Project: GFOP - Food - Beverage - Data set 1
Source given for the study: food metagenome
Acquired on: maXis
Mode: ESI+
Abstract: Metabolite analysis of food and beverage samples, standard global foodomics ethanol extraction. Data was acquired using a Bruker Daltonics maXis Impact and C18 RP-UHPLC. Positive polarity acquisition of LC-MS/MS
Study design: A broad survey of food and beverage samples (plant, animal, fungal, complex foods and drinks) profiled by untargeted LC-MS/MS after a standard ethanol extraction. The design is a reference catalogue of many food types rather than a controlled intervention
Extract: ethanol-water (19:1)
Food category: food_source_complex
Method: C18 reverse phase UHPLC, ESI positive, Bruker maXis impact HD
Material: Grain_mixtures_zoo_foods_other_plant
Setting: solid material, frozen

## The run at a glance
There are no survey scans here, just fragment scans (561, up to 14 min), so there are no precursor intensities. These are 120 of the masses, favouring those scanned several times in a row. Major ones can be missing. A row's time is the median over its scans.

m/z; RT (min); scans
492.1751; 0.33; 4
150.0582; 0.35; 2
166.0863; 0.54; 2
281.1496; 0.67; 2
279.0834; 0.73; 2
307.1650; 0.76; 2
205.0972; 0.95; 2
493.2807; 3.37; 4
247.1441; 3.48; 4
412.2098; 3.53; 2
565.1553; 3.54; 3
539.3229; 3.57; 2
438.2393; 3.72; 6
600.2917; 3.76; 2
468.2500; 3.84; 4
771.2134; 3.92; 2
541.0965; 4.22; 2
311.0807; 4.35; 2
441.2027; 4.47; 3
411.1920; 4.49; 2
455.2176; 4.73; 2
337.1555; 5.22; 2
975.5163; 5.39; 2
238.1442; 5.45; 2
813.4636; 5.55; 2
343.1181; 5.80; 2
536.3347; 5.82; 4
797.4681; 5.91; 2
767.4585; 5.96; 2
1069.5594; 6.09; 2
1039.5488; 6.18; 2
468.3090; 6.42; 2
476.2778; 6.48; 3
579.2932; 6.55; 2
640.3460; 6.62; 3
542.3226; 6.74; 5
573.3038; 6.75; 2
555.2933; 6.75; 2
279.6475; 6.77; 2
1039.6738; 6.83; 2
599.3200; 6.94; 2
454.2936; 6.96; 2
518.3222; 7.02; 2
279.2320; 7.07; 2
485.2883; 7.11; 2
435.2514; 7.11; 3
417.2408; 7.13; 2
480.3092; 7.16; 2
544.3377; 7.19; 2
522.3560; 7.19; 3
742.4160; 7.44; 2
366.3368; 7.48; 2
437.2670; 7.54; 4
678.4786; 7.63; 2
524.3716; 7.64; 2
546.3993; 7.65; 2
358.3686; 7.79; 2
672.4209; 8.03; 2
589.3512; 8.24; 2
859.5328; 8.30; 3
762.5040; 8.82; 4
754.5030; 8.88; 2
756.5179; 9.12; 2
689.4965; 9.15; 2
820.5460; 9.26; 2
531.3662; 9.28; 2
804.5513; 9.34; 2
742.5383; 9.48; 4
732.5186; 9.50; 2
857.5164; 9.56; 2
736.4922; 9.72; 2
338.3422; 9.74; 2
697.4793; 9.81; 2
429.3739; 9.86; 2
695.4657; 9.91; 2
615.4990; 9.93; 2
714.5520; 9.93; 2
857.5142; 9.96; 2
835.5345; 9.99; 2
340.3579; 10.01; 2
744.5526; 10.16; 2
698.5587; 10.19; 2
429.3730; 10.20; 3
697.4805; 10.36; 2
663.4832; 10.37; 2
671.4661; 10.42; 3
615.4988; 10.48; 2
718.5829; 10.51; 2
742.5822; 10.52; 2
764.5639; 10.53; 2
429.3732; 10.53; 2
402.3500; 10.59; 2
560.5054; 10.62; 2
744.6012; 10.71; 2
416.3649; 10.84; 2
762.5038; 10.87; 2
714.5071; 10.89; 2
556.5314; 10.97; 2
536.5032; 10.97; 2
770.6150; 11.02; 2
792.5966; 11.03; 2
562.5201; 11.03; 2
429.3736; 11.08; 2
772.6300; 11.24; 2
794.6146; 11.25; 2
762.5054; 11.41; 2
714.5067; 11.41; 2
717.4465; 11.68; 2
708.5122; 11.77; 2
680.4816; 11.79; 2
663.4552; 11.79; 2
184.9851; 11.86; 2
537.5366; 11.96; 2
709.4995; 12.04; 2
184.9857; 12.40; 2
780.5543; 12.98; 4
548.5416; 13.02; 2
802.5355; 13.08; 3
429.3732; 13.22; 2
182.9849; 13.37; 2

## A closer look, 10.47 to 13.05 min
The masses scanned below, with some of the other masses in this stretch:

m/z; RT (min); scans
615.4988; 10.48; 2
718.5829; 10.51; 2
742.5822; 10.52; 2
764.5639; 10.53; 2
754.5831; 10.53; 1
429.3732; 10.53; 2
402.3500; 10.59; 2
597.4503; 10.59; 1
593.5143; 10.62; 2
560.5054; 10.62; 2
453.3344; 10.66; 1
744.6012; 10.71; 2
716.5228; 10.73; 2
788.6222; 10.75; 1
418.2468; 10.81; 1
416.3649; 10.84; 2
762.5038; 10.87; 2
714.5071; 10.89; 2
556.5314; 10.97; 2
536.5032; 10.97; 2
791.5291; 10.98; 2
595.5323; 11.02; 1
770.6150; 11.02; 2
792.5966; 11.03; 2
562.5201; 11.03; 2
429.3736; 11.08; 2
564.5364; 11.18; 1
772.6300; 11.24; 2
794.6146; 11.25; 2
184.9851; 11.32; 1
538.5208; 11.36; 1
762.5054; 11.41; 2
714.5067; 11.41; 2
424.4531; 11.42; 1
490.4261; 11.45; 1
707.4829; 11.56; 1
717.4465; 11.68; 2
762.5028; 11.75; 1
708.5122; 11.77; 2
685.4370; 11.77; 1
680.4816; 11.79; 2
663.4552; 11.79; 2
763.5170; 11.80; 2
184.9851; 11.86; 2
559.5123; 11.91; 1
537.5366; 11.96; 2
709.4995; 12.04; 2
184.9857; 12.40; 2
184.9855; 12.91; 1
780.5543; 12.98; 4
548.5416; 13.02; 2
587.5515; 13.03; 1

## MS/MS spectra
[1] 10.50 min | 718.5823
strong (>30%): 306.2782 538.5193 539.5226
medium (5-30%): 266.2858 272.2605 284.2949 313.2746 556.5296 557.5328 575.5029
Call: A weak lead: HexCer 34:0;O3, C40H79NO9, [M+H]+. (p = 0.66).
Assigned peaks: 575.5029 = C37H67O4+; 556.5296 = C34H70NO4+; 538.5193 = C34H68NO3+; 313.2746 = C19H37O3+; 306.2782 = C20H36NO+; 284.2949 = C18H38NO+

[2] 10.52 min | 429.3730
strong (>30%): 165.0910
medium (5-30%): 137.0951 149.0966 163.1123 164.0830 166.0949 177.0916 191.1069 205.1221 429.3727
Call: C29H49O2+; most likely C29H48O2 as [M+H]+. No structure assigned. (p = 0.74). Class: Prenol lipids.
Assigned peaks: 429.3727 = C29H49O2+ precursor; 205.1221 = C13H17O2+; 191.1069 = C12H15O2+; 177.0916 = C11H13O2+; 165.0910 = C10H13O2+; 163.1123 = C11H15O+; 149.0966 = C10H13O+

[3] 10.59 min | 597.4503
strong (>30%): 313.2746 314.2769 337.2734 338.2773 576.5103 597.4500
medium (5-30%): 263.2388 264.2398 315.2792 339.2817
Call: Formula: undetermined. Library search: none.

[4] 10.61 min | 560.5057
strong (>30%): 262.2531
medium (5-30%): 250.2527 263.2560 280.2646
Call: A weak lead: Cer 36:4;O2, C36H65NO3, [M+H]+. (p = 0.51).
Assigned peaks: 280.2646 = C18H34NO+; 262.2531 = C18H32N+; 250.2527 = C17H32N+

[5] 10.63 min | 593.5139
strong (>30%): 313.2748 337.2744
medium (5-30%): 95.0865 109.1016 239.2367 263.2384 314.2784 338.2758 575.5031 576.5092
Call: Best ion formula, uncertain: C37H69O5+.
Assigned peaks: 575.5031 = C37H67O4+ (loss of H2O); 337.2744 = C21H37O3+; 313.2748 = C19H37O3+; 239.2367 = C16H31O+; 109.1016 = C8H13+

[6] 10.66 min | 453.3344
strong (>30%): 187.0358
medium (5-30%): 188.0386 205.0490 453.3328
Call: Best ion formula, uncertain: C28H46NaO3+. (p = 0.58).
Ranked candidates for C28H46O3 [M+Na]+: Cc1c(O)cc2c(c1C=O)OC(C)(CCCC(C)CCCC(C)CCCC(C)C)CC2, p=11%; Cc1cc(O)c(C=O)c2c1OC(C)(CCCC(C)CCCC(C)CCCC(C)C)CC2, p=10%; CC(=O)c1c(O)ccc2c1OC(C)(CCCC(C)CCCC(C)CCCC(C)C)CC2, p=6%; CC(=O)c1cc2c(cc1O)OC(C)(CCCC(C)CCCC(C)CCCC(C)C)CC2, p=4%; something else, p=69%
Assigned peaks: 453.3328 = C28H46NaO3+ precursor; 187.0358 = C9H8NaO3+

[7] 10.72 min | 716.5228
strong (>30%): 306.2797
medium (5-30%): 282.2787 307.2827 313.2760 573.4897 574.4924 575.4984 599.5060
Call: C39H75NO8P+; most likely C39H74NO8P as [M+H]+. No structure assigned. (p = 0.93).
Assigned peaks: 573.4897 = C37H65O4+; 313.2760 = C22H35N+•; 306.2797 = C20H36NO+; 282.2787 = C18H36NO+

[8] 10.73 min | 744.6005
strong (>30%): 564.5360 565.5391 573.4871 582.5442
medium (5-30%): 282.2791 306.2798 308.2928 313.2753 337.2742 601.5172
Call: Probably HexCer 36:1;O3, C42H81NO9, as [M+H]+. (p = 0.83).
Assigned peaks: 601.5172 = C39H69O4+; 582.5442 = C36H72NO4+; 564.5360 = C36H70NO3+; 337.2742 = C21H37O3+; 313.2753 = C22H35N+•; 306.2798 = C20H36NO+; 282.2791 = C18H36NO+

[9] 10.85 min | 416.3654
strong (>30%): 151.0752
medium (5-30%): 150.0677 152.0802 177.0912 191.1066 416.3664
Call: Candidate ion formulas, none certain: C24H51NO2P+, score 0.14. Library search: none.

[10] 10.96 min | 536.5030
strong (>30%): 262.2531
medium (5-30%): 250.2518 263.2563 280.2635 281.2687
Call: A weak lead: Cer 34:2;O2, C34H65NO3, [M+H]+. (p = 0.54).
Assigned peaks: 280.2635 = C18H34NO+; 262.2531 = C18H32N+

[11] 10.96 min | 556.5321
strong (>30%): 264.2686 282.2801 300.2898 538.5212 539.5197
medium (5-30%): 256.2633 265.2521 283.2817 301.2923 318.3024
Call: Probably Cer 34:0;O3, C34H69NO4, as [M+H]+. (p = 0.80).
Assigned peaks: 538.5212 = C34H68NO3+ (loss of H2O); 300.2898 = C18H38NO2+; 282.2801 = C18H36NO+; 265.2521 = C18H33O+; 264.2686 = C18H34N+; 256.2633 = C16H34NO+

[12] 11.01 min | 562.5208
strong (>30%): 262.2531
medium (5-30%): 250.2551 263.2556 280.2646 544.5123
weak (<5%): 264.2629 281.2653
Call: A weak lead: Cer 36:3;O2, C36H67NO3, [M+H]+. A better scan would help confirm this. (p = 0.70).
Assigned peaks: 280.2646 = C18H34NO+; 262.2531 = C18H32N+

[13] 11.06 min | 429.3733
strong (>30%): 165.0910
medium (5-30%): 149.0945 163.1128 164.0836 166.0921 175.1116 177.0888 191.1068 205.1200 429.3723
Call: Ion formula C29H49O2+; adduct and structure open. A better scan would help confirm this. (p = 0.94).
Assigned peaks: 429.3723 = C29H49O2+ precursor; 191.1068 = C12H15O2+; 175.1116 = C12H15O+; 165.0910 = C10H13O2+; 164.0836 = C10H12O2+•

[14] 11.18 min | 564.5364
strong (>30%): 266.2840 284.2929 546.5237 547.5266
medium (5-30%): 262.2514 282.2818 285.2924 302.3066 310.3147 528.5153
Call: Best ion formula, uncertain: C36H70NO3+. A better scan would help confirm this.

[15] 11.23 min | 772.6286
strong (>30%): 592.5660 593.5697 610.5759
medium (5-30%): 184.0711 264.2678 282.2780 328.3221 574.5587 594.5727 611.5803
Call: C44H86NO9+; most likely C44H85NO9 as [M+H]+. No structure assigned. (p = 0.99). Class: Sphingolipids.
Assigned peaks: 610.5759 = C38H76NO4+; 592.5660 = C38H74NO3+; 328.3221 = C20H42NO2+; 264.2678 = C18H34N+

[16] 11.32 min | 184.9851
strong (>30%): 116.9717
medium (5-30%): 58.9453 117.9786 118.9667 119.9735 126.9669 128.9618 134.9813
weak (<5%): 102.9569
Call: Reads as inorganic or metal-containing ion. (p = 0.80)

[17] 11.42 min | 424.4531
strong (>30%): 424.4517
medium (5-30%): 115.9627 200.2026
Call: Best ion formula, uncertain: C28H58NO+. A better scan would help confirm this.

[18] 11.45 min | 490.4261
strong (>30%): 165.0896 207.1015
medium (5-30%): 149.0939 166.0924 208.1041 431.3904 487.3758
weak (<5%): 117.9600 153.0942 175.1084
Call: Likely alpha-TOCHOPHERYL ACETATE, CC(=O)Oc1c(C)c(C)c2c(c1C)CCC(C)(CCCC(C)CCCC(C)CCCC(C)C)O2 or a close isomer (C31H52O3, [M+NH4]+). A better scan would help confirm this. (p = 0.84).
Ranked candidates for C31H52O3 [M+NH4]+: alpha-TOCHOPHERYL ACETATE, CC(=O)Oc1c(C)c(C)c2c(c1C)CCC(C)(CCCC(C)CCCC(C)CCCC(C)C)O2, p=34%; C=C(CCCC(C)CCCC(C)CCCC(C)C)CCc1c(C)c(OC(C)=O)c(C)c(C)c1O, p=16%; CCCCCCCCCCCCCCCCC1(C)CCc2c(C)c(OC(C)=O)c(C)c(C)c2O1, p=11%; CC(=O)Oc1c(C)c(C)c2c(c1C)CCC(C)(CCCCC(C)CCCC(C)CCC(C)C)O2, p=10%; CCC(C)CCCC(C)CCCC(C)CCC1(C)CCc2c(C)c(OC(C)=O)c(C)c(C)c2O1, p=4%; something else, p=25%
Assigned peaks: 207.1015 = C12H15O3+

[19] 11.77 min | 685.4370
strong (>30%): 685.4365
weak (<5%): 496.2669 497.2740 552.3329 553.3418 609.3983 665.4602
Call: Best ion formula, uncertain: C42H63NaO4P+. Another ion of the same compound would help confirm this.

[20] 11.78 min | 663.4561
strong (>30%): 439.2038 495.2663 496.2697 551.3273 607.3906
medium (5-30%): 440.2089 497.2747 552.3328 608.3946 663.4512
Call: Neutral formula C42H63O4P ([M+H]+); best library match Tris(2,4-di-tert-butylphenyl)phosphate, SMILES CC(C)(C)c1ccc(OP(=O)(Oc2ccc(C(C)(C)C)cc2C(C)(C)C)Oc2ccc(C(C)(C)C)cc2C(C)(C)C)c(C(C)(C)C)c1.
Assigned peaks: 663.4512 = C42H64O4P+ precursor; 607.3906 = C38H56O4P+ (loss of C4H8); 551.3273 = C34H48O4P+; 495.2663 = C30H40O4P+; 439.2038 = C26H32O4P+

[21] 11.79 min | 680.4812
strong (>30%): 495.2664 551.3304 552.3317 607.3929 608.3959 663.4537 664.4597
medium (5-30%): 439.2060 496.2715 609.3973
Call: Comes out with scan 20, and the two masses fit one molecule, C42H63O4P, as [M+H]+ there and [M+NH4]+ here. [M+NH4]+ of C42H63O4P, probably Tris(2,4-di-tert-butylphenyl)phosphate, CC(C)(C)c1ccc(OP(=O)(Oc2ccc(C(C)(C)C)cc2C(C)(C)C)Oc2ccc(C(C)(C)C)cc2C(C)(C)C)c(C(C)(C)C)c1. (p = 0.80). Class: Organic phosphoric acids and derivatives.
Ranked candidates for C42H63O4P [M+NH4]+: Tris(2,4-di-tert-butylphenyl)phosphate, CC(C)(C)c1ccc(OP(=O)(Oc2ccc(C(C)(C)C)cc2C(C)(C)C)Oc2ccc(C(C)(C)C)cc2C(C)(C)C)c(C(C)(C)C)c1, p=80%; something else, p=20%
Assigned peaks: 664.4597 = C42H65O4P+•; 663.4537 = C42H64O4P+ (loss of NH3); 607.3929 = C38H56O4P+ (loss of C4H11N); 551.3304 = C34H48O4P+; 495.2664 = C30H40O4P+

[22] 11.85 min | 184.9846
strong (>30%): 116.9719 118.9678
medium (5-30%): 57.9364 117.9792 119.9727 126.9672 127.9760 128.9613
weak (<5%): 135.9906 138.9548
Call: Reads as inorganic or metal-containing ion. (p = 0.80)

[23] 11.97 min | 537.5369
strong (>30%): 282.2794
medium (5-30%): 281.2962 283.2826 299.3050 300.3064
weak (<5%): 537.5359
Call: [M+H]+ of C34H68N2O2; a weak lead is N-[2-(hexadecanoylamino)ethyl]hexadecanamide, CCCCCCCCCCCCCCCC(=O)NCCNC(=O)CCCCCCCCCCCCCCC or something close to it. (p = 0.68). Class: Fatty Acyls.
Assigned peaks: 537.5359 = C34H69N2O2+ precursor; 299.3050 = C18H39N2O+; 282.2794 = C18H36NO+; 281.2962 = C18H37N2+

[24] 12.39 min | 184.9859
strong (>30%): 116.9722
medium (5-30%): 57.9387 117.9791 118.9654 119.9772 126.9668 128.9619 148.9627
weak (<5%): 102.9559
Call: Reads as inorganic or metal-containing ion. (p = 0.80)

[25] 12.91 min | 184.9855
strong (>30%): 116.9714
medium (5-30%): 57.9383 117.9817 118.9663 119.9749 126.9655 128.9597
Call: Reads as inorganic or metal-containing ion. (p = 0.80)

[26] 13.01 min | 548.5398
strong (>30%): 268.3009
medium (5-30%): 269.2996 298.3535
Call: Best ion formula, uncertain: C36H70NO2+. (p = 0.89).
Assigned peaks: 268.3009 = C18H38N+

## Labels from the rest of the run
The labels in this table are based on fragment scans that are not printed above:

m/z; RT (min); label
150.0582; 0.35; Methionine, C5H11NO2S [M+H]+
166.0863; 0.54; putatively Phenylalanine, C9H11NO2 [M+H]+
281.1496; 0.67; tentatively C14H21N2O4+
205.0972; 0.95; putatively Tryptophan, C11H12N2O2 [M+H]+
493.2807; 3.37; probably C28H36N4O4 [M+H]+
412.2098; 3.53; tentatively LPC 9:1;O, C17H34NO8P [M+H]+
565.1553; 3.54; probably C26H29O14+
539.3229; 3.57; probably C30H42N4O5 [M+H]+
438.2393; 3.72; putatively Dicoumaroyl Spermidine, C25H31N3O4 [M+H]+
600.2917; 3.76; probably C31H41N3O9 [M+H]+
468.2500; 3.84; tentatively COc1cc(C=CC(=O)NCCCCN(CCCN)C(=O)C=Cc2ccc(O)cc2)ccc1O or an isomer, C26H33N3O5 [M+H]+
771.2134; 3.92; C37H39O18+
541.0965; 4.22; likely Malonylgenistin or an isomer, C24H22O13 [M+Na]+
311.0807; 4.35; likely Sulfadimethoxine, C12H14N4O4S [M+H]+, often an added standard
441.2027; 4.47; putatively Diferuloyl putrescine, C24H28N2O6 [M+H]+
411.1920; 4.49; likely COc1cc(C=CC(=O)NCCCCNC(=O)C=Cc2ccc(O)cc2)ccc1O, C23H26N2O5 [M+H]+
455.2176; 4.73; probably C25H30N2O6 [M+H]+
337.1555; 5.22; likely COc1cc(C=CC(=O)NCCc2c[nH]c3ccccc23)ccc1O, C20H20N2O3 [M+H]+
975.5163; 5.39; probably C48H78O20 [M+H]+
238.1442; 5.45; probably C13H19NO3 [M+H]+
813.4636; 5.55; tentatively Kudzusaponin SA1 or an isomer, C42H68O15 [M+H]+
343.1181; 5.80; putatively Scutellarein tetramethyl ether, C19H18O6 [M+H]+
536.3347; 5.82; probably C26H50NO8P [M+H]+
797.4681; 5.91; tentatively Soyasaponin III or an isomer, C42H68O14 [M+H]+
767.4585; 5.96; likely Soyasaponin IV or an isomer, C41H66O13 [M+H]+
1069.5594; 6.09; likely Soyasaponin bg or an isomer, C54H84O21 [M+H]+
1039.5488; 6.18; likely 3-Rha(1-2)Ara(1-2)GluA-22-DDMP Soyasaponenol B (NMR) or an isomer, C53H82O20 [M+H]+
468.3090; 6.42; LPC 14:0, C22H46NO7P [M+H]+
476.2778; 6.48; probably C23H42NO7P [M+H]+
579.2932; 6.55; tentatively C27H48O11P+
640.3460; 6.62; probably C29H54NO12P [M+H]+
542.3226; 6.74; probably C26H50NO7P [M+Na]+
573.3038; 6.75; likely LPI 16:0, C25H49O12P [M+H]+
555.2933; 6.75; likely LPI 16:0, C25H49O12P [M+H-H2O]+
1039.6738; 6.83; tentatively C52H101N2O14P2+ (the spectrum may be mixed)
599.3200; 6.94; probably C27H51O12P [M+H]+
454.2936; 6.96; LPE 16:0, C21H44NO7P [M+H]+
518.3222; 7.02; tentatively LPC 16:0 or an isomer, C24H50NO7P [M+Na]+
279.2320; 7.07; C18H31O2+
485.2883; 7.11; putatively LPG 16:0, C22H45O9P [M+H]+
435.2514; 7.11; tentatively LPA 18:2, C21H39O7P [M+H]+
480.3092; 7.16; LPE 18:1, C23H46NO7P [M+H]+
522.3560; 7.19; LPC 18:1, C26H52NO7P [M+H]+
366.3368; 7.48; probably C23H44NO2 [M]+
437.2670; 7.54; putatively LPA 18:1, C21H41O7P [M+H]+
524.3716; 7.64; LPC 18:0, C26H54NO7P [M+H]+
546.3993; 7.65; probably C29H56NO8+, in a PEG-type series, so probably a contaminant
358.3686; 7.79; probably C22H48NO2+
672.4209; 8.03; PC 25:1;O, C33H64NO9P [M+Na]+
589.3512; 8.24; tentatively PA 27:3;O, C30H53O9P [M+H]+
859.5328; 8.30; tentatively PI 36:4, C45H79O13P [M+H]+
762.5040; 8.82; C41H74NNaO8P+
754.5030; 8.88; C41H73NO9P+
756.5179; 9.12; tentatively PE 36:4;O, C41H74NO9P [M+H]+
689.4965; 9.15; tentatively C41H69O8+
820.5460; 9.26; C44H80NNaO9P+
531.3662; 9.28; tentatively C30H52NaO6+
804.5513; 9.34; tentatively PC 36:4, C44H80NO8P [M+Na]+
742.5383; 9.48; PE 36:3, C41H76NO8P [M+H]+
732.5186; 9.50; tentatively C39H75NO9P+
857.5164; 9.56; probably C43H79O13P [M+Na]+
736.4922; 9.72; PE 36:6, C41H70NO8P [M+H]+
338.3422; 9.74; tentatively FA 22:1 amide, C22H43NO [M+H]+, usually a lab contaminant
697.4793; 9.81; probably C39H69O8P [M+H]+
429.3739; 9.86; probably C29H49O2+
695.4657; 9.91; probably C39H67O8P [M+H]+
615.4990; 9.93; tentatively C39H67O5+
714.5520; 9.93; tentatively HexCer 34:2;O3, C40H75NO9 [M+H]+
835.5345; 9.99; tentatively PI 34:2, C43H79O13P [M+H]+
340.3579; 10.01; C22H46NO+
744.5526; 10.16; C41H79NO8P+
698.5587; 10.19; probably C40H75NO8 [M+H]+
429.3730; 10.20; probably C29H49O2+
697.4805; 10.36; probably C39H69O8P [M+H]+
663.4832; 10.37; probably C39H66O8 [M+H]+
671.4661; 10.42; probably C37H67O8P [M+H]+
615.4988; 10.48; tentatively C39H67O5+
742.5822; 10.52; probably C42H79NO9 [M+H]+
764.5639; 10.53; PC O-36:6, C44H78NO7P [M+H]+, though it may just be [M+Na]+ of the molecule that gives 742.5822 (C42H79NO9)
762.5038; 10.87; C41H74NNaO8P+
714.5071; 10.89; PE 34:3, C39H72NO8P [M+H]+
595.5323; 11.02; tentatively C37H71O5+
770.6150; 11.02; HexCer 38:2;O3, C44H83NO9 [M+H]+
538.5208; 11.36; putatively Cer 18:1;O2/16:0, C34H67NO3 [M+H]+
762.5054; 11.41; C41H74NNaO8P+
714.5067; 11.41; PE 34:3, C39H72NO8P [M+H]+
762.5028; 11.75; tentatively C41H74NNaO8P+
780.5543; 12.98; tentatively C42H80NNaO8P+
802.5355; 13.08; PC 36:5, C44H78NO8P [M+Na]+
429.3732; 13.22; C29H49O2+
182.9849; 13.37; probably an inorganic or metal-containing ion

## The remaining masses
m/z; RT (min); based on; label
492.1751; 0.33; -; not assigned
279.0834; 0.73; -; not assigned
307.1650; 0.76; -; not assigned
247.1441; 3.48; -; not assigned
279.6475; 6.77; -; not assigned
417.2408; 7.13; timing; probably [M+H-H2O]+ of the molecule that gives 435.2514 (tentatively LPA 18:2)
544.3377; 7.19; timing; probably [M+Na]+ of the molecule that gives 522.3560 (LPC 18:1)
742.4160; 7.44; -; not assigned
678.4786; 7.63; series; probably a PEG-type polymer or detergent, one of a series 44.026 Da apart in neutral mass
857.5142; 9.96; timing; probably [M+Na]+ of the molecule that gives 835.5345 (tentatively PI 34:2)
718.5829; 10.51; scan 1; tentatively HexCer 34:0;O3, C40H79NO9 [M+H]+
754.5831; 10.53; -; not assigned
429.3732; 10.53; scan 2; probably C29H48O2 [M+H]+
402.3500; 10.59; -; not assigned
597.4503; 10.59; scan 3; not assigned
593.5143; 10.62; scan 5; tentatively C37H69O5+
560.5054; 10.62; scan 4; tentatively Cer 36:4;O2, C36H65NO3 [M+H]+
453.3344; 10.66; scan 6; tentatively C28H46NaO3+
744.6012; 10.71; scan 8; likely HexCer 36:1;O3, C42H81NO9 [M+H]+
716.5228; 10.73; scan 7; probably C39H74NO8P [M+H]+
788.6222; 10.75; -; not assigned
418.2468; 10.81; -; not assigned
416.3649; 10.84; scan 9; not assigned
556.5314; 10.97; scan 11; likely Cer 34:0;O3, C34H69NO4 [M+H]+
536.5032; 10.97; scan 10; tentatively Cer 34:2;O2, C34H65NO3 [M+H]+
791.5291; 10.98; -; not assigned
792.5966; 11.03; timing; probably [M+Na]+ of the molecule that gives 770.6150 (HexCer 38:2;O3)
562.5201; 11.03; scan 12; tentatively Cer 36:3;O2, C36H67NO3 [M+H]+
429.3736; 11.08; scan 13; probably C29H49O2+
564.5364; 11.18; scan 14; tentatively C36H70NO3+
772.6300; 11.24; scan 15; probably C44H85NO9 [M+H]+
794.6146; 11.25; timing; probably [M+Na]+ of the molecule that gives 772.6300 (C44H85NO9)
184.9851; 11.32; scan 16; probably an inorganic or metal-containing ion
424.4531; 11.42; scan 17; tentatively C28H58NO+
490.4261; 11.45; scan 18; likely alpha-TOCHOPHERYL ACETATE or an isomer, C31H52O3 [M+NH4]+
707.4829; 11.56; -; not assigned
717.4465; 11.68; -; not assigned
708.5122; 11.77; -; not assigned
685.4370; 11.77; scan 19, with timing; probably [M+Na]+ of the molecule that gives 663.4552 (putatively Tris(2,4-di-tert-butylphenyl)phosphate), usually a lab contaminant
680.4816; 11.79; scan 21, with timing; probably [M+NH4]+ of the molecule that gives 663.4552 (putatively Tris(2,4-di-tert-butylphenyl)phosphate), usually a lab contaminant
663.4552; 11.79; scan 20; putatively Tris(2,4-di-tert-butylphenyl)phosphate, C42H63O4P [M+H]+, usually a lab contaminant
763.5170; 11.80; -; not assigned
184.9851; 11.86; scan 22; probably an inorganic or metal-containing ion
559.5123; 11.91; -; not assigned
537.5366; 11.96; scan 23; tentatively N-[2-(hexadecanoylamino)ethyl]hexadecanamide or an isomer, C34H68N2O2 [M+H]+, usually a lab contaminant
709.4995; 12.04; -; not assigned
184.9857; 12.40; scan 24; probably an inorganic or metal-containing ion
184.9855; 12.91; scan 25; probably an inorganic or metal-containing ion
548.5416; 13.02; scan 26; tentatively C36H70NO2+
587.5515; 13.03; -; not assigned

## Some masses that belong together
- At 7.11 min, 2 masses probably come from one molecule, tentatively LPA 18:2 (C21H39O7P): 435.2514 [M+H]+ and 417.2408 [M+H-H2O]+.
- At 7.19 min, 2 masses probably come from one molecule, LPC 18:1 (C26H52NO7P): 522.3560 [M+H]+ and 544.3377 [M+Na]+.
- At 9.99 min, 2 masses probably come from one molecule, tentatively PI 34:2 (C43H79O13P): 835.5345 [M+H]+ and 857.5142 [M+Na]+.
- At 11.02 min, 2 masses probably come from one molecule, HexCer 38:2;O3 (C44H83NO9): 770.6150 [M+H]+ and 792.5966 [M+Na]+.
- At 11.24 min, 2 masses probably come from one molecule, C44H85NO9: 772.6300 [M+H]+ and 794.6146 [M+Na]+.
- At 11.79 min, 3 masses probably come from one molecule, putatively Tris(2,4-di-tert-butylphenyl)phosphate (C42H63O4P), usually a lab contaminant: 663.4552 [M+H]+, 685.4370 [M+Na]+ and 680.4816 [M+NH4]+.